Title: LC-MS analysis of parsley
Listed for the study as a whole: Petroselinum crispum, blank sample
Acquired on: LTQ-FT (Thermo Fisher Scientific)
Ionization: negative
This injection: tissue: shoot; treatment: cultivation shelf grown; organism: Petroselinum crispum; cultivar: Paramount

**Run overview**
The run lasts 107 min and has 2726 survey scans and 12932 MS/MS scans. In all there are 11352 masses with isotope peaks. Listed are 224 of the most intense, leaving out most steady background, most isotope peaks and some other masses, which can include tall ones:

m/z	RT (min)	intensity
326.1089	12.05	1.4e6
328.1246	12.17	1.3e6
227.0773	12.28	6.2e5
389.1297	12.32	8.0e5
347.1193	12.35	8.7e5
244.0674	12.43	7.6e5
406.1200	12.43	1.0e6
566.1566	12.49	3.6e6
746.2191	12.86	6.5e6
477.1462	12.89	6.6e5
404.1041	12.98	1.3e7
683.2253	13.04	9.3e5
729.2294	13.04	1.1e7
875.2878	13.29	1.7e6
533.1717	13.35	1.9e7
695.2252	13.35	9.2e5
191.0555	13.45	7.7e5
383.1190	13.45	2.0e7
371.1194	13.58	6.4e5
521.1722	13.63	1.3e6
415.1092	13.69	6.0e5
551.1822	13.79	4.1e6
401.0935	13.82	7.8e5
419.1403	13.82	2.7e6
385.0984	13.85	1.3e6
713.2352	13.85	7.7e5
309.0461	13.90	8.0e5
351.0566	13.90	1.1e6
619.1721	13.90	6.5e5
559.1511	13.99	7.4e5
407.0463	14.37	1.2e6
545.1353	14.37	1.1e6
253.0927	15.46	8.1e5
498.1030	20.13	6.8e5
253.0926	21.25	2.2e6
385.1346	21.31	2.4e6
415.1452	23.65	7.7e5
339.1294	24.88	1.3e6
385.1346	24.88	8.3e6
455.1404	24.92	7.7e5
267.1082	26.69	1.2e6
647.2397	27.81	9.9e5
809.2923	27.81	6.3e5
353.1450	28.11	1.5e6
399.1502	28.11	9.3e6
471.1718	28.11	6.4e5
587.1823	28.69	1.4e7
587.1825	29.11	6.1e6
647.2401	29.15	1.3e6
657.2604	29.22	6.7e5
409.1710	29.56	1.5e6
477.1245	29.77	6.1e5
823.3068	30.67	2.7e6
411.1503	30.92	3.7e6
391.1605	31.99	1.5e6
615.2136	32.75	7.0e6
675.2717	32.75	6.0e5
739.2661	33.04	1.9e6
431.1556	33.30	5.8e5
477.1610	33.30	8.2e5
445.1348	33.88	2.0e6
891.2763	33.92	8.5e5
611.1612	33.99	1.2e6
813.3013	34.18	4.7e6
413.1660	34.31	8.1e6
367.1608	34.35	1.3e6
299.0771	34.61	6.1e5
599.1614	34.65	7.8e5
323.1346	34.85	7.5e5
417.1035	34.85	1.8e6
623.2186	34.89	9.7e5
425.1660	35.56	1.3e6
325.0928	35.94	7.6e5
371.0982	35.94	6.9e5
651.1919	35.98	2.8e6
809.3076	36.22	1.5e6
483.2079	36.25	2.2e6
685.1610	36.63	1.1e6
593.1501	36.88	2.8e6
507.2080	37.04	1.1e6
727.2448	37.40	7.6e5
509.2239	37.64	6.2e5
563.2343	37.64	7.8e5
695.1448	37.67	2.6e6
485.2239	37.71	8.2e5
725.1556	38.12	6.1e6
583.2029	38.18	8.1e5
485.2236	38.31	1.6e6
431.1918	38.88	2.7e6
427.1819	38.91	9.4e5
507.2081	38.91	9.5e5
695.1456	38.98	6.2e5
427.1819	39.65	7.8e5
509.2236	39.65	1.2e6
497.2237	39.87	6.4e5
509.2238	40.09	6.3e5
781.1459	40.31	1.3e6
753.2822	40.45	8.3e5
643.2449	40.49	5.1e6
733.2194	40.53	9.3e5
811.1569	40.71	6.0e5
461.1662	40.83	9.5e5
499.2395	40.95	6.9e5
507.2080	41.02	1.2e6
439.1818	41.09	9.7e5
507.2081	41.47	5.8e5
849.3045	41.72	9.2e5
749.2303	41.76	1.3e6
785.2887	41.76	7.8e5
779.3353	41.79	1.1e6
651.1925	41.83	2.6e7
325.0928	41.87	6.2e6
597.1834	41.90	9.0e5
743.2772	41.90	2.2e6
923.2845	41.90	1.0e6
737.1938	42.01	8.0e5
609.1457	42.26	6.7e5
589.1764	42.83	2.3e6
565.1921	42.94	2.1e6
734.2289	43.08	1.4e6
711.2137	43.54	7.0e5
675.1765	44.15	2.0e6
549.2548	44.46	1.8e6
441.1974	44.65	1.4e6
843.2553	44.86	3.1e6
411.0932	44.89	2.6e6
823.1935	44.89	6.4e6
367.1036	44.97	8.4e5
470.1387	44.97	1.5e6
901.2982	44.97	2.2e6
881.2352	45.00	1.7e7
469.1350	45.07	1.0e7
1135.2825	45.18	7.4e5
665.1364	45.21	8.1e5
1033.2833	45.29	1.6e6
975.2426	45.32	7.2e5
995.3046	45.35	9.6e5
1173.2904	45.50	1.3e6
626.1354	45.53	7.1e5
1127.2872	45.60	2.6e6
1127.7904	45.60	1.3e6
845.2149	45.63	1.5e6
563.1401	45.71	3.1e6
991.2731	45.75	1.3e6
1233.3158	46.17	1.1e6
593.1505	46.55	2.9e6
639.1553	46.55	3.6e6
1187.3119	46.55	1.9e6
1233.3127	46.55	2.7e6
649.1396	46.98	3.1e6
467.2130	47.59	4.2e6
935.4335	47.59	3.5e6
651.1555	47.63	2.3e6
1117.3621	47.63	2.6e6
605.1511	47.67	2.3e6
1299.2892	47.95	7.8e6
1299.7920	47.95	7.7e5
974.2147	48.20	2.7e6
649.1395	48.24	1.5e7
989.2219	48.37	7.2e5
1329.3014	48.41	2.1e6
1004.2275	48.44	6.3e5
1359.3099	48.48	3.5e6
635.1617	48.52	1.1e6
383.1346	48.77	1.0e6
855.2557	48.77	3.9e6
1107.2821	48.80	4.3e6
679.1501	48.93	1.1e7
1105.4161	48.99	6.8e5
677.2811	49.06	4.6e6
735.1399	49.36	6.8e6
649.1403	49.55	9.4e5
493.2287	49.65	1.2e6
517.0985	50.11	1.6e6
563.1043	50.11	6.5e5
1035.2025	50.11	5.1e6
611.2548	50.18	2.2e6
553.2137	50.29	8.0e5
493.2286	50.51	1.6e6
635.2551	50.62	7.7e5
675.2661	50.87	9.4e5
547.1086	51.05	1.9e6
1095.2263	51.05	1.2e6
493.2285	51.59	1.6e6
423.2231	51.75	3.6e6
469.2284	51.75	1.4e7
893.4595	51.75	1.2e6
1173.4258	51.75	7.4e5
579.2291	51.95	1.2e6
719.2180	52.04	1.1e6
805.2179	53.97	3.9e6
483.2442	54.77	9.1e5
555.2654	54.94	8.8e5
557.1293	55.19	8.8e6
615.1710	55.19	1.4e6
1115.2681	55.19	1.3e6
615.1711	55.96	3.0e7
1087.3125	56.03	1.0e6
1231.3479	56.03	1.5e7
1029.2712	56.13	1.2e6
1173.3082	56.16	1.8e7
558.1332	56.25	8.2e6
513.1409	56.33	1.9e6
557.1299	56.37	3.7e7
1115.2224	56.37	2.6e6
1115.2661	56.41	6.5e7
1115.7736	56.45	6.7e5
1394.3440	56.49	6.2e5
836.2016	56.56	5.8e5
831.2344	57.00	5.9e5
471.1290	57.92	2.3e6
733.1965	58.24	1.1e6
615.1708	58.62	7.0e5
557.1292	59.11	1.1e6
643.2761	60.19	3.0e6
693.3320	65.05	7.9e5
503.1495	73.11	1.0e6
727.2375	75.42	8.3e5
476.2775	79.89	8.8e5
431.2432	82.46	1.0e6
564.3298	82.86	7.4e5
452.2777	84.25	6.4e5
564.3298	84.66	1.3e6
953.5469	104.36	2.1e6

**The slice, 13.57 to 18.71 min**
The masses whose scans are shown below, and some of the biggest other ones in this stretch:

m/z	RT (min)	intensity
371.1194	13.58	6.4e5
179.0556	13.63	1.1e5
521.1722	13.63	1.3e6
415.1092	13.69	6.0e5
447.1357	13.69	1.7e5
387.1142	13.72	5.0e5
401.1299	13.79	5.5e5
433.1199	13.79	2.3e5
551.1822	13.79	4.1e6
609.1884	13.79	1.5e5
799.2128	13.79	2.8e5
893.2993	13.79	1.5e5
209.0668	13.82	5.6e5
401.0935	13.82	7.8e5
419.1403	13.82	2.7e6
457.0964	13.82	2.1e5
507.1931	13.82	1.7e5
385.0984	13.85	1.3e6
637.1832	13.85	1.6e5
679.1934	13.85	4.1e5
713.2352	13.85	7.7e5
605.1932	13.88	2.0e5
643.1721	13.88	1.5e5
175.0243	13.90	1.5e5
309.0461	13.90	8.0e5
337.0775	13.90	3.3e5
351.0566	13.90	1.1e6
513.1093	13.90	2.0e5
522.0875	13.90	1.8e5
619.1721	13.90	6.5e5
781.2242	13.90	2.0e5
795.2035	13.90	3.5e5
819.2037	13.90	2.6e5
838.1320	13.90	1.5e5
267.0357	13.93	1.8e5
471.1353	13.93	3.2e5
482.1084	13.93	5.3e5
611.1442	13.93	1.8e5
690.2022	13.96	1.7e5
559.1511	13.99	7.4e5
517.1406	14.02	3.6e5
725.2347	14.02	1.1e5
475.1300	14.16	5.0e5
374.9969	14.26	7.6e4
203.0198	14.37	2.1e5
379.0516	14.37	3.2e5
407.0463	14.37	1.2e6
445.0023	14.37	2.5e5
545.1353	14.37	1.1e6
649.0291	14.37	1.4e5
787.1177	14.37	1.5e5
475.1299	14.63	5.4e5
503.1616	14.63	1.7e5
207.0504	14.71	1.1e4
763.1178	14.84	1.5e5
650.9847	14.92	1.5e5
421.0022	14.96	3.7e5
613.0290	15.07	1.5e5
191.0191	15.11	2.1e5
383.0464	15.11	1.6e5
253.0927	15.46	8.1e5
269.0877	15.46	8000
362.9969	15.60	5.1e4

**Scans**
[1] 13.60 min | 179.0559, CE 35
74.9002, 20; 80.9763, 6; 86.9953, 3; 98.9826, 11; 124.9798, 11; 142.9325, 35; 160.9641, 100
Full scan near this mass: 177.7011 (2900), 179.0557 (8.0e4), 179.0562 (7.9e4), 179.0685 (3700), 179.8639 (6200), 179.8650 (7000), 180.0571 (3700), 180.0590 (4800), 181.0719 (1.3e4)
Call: Ion formula probably C6H11O6-. A better scan would help confirm this. Some main peaks are unassigned, so the spectrum may be mixed. The spectrum may be mixed.

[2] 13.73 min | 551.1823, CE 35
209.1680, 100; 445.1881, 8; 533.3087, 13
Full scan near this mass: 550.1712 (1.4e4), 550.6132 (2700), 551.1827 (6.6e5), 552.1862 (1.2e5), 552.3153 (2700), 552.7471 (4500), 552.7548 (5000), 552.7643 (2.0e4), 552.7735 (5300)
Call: Ion formula probably C19H35O18-. This ion alone may not settle the call. Some main peaks are unassigned, so the spectrum may be mixed.

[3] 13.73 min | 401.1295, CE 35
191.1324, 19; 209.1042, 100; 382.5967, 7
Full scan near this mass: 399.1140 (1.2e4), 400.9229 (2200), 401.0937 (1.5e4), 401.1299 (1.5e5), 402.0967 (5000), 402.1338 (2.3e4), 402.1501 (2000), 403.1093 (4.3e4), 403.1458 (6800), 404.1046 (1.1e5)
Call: Ion formula probably C14H25O13-. This ion alone may not settle the call.

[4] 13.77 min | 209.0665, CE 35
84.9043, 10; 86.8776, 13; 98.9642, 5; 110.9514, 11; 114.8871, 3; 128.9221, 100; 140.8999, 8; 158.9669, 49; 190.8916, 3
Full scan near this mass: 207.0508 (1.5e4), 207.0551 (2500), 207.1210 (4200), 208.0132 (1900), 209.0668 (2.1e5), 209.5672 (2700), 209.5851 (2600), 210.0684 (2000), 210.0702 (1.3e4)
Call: Ion formula C7H13O7-; adduct and structure open. A better scan would help confirm this. Some main peaks are unassigned, so the spectrum may be mixed.

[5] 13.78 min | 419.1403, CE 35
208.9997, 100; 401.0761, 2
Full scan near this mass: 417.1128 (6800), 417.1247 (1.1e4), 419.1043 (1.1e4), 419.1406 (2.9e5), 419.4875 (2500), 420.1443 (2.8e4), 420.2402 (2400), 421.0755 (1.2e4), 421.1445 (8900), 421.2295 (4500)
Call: Ion formula probably C14H27O14-. This ion alone may not settle the call. Some main peaks are unassigned, so the spectrum may be mixed.

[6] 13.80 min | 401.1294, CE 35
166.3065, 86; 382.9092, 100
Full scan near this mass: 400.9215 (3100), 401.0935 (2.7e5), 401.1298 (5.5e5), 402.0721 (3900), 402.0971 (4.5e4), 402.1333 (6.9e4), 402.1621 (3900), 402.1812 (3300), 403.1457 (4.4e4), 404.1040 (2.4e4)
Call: Ion formula probably C14H25O13-. A better scan would help confirm this. Some main peaks are unassigned, so the spectrum may be mixed.

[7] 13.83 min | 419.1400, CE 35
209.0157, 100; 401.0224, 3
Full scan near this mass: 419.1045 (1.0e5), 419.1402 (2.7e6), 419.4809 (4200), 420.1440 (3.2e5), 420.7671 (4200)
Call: Ion formula probably C14H27O14-. This ion alone may not settle the call.

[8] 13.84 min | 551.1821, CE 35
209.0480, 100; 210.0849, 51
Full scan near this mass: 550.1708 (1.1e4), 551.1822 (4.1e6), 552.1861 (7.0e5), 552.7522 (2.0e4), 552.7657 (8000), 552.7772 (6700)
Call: Ion formula probably C19H35O18-. This ion alone may not settle the call. Some main peaks are unassigned, so the spectrum may be mixed.

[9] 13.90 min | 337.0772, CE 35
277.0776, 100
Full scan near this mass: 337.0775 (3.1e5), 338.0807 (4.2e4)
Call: Ion formula C12H17O11-; adduct and structure open. A better scan would help confirm this.

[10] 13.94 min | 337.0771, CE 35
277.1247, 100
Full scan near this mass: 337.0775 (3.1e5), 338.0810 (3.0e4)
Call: Ion formula C12H17O11-; adduct and structure open. A better scan would help confirm this. Some main peaks are unassigned, so the spectrum may be mixed.

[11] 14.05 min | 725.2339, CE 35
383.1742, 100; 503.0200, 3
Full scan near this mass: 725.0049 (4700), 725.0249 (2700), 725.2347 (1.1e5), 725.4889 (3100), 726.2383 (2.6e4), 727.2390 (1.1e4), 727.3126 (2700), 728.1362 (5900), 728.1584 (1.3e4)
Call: Ion formula probably C26H45O23-. A better scan would help confirm this.

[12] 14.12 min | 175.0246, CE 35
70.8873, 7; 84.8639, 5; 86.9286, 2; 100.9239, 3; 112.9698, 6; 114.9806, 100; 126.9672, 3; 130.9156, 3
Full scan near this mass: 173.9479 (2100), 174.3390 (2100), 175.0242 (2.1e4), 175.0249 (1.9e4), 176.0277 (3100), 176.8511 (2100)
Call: Ion formula C6H7O6-; adduct and structure open. A better scan would help confirm this. Some main peaks are unassigned, so the spectrum may be mixed. The spectrum may be mixed.

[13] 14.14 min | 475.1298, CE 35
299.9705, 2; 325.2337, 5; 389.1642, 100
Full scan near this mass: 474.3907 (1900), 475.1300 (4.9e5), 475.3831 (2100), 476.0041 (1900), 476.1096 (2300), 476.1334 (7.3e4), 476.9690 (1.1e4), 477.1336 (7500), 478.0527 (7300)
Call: Candidate ion formulas, none certain: C27H24FN2OS2- 0.20.

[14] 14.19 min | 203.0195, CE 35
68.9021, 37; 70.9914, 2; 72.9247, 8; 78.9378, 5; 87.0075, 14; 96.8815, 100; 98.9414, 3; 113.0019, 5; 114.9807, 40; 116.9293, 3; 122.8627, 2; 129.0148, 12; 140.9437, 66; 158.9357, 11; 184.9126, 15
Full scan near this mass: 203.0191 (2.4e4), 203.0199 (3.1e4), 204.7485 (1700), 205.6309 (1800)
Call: Likely inorganic or metal-containing ion. Confidence 0.65.

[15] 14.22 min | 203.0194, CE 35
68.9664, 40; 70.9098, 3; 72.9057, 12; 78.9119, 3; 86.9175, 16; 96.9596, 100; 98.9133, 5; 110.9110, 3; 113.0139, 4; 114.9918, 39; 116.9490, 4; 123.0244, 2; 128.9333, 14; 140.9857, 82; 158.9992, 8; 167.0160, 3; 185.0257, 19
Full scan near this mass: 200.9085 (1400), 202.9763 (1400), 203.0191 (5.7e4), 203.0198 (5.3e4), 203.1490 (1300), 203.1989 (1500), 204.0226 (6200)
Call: Likely inorganic or metal-containing ion. Confidence 0.80. The spectrum may be mixed.

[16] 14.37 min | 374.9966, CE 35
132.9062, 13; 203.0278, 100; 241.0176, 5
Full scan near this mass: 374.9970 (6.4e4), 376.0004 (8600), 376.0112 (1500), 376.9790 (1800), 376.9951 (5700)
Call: Likely inorganic or metal-containing ion. A better scan would help confirm this. Confidence 0.78.

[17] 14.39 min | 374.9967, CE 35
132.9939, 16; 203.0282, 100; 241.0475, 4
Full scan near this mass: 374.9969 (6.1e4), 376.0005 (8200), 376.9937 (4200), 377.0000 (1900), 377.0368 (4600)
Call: Likely inorganic or metal-containing ion. A better scan would help confirm this. Confidence 0.78.

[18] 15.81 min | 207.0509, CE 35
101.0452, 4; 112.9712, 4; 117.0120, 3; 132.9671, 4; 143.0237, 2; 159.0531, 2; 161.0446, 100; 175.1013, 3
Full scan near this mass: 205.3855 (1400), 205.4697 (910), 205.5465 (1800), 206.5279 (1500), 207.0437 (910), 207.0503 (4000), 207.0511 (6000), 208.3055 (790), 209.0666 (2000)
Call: Ion formula probably C7H11O7-. Confidence 0.66. The spectrum may be mixed.
Peak formulas, by exact mass: 161.0446 C6H9O5- (loss of CH2O2)

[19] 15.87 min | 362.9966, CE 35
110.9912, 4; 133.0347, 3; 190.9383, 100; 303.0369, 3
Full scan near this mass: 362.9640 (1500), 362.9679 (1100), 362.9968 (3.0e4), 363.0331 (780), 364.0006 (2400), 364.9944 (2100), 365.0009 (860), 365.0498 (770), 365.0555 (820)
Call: Likely inorganic or metal-containing ion. Confidence 0.80.

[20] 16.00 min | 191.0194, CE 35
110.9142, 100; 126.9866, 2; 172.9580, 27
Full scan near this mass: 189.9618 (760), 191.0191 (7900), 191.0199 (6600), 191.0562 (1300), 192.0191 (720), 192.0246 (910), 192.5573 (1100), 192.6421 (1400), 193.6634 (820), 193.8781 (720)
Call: Likely inorganic or metal-containing ion. A better scan would help confirm this. Confidence 0.78.

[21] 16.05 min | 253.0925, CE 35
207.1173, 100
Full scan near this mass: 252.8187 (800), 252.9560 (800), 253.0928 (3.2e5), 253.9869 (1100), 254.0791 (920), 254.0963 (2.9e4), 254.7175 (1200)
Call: Ion formula probably C9H17O8-. A better scan would help confirm this. Some main peaks are unassigned, so the spectrum may be mixed.

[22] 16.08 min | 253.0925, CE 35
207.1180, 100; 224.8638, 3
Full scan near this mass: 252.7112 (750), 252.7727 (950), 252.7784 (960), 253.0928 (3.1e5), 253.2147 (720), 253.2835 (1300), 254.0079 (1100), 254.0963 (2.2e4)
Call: Ion formula probably C9H17O8-. A better scan would help confirm this. Some main peaks are unassigned, so the spectrum may be mixed.

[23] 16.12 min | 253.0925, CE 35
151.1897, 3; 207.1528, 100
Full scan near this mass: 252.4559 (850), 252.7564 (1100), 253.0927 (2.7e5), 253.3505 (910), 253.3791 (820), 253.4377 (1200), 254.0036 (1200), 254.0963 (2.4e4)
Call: Ion formula probably C9H17O8-. A better scan would help confirm this. Some main peaks are unassigned, so the spectrum may be mixed.

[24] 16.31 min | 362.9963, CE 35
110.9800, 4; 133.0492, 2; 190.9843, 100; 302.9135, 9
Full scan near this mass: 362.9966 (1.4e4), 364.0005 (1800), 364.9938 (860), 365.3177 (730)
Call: Likely inorganic or metal-containing ion. Confidence 0.65.

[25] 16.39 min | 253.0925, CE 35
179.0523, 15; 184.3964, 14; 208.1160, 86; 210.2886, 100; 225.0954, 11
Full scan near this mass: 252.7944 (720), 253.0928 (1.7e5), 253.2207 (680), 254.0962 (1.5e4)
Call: Ion formula probably C9H17O8-. A better scan would help confirm this. Some main peaks are unassigned, so the spectrum may be mixed.

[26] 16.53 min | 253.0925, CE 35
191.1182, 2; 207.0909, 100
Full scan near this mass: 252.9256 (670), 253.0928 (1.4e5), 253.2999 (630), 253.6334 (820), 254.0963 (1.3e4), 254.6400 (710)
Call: Ion formula probably C9H17O8-.

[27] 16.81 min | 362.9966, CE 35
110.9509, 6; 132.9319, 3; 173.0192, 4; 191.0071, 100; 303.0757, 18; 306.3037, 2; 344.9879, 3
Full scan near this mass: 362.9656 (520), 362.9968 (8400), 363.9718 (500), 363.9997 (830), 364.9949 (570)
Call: Likely inorganic or metal-containing ion. A better scan would help confirm this. Confidence 0.78.

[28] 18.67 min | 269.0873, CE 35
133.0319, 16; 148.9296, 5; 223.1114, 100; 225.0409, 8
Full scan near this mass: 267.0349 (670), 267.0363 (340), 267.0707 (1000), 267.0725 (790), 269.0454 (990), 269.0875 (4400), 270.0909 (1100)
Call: Candidate ion formulas, none certain: C14H13N4S- 0.13.

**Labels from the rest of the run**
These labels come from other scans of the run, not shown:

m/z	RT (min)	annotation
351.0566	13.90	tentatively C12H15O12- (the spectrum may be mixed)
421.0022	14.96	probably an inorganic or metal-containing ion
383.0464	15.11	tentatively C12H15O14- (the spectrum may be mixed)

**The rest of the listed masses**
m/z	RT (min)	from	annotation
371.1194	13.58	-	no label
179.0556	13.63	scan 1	tentatively C6H11O6- (the spectrum may be mixed)
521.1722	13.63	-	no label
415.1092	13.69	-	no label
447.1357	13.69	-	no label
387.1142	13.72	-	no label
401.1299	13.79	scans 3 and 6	tentatively C14H25O13-
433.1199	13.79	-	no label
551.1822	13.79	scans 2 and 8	tentatively C19H35O18- (the spectrum may be mixed)
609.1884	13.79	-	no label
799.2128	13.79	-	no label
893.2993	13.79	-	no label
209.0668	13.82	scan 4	probably C7H13O7- (the spectrum may be mixed)
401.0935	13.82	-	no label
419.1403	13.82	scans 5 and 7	tentatively C14H27O14- (the spectrum may be mixed)
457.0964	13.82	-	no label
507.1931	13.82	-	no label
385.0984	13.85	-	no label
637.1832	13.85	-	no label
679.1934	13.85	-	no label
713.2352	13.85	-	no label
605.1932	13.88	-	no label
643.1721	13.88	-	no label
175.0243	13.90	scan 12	probably C6H7O6- (the spectrum may be mixed)
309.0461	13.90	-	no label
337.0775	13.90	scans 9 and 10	probably C12H17O11-
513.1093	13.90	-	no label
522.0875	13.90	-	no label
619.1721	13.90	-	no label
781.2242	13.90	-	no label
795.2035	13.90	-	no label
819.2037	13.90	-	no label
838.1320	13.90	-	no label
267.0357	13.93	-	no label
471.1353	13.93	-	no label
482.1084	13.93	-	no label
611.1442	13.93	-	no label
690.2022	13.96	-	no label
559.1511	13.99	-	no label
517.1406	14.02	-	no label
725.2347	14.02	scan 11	tentatively C26H45O23-
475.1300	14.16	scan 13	no label
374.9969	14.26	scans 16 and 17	probably an inorganic or metal-containing ion
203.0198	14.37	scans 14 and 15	probably an inorganic or metal-containing ion
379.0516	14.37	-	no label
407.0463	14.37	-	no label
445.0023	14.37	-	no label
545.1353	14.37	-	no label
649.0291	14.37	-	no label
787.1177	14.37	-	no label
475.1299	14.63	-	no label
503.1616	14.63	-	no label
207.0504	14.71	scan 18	tentatively C7H11O7- (the spectrum may be mixed)
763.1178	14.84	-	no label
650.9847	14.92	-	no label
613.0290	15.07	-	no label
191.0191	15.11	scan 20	probably an inorganic or metal-containing ion
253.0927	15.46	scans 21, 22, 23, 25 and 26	tentatively C9H17O8- (the spectrum may be mixed)
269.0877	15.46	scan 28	no label
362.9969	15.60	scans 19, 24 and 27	probably an inorganic or metal-containing ion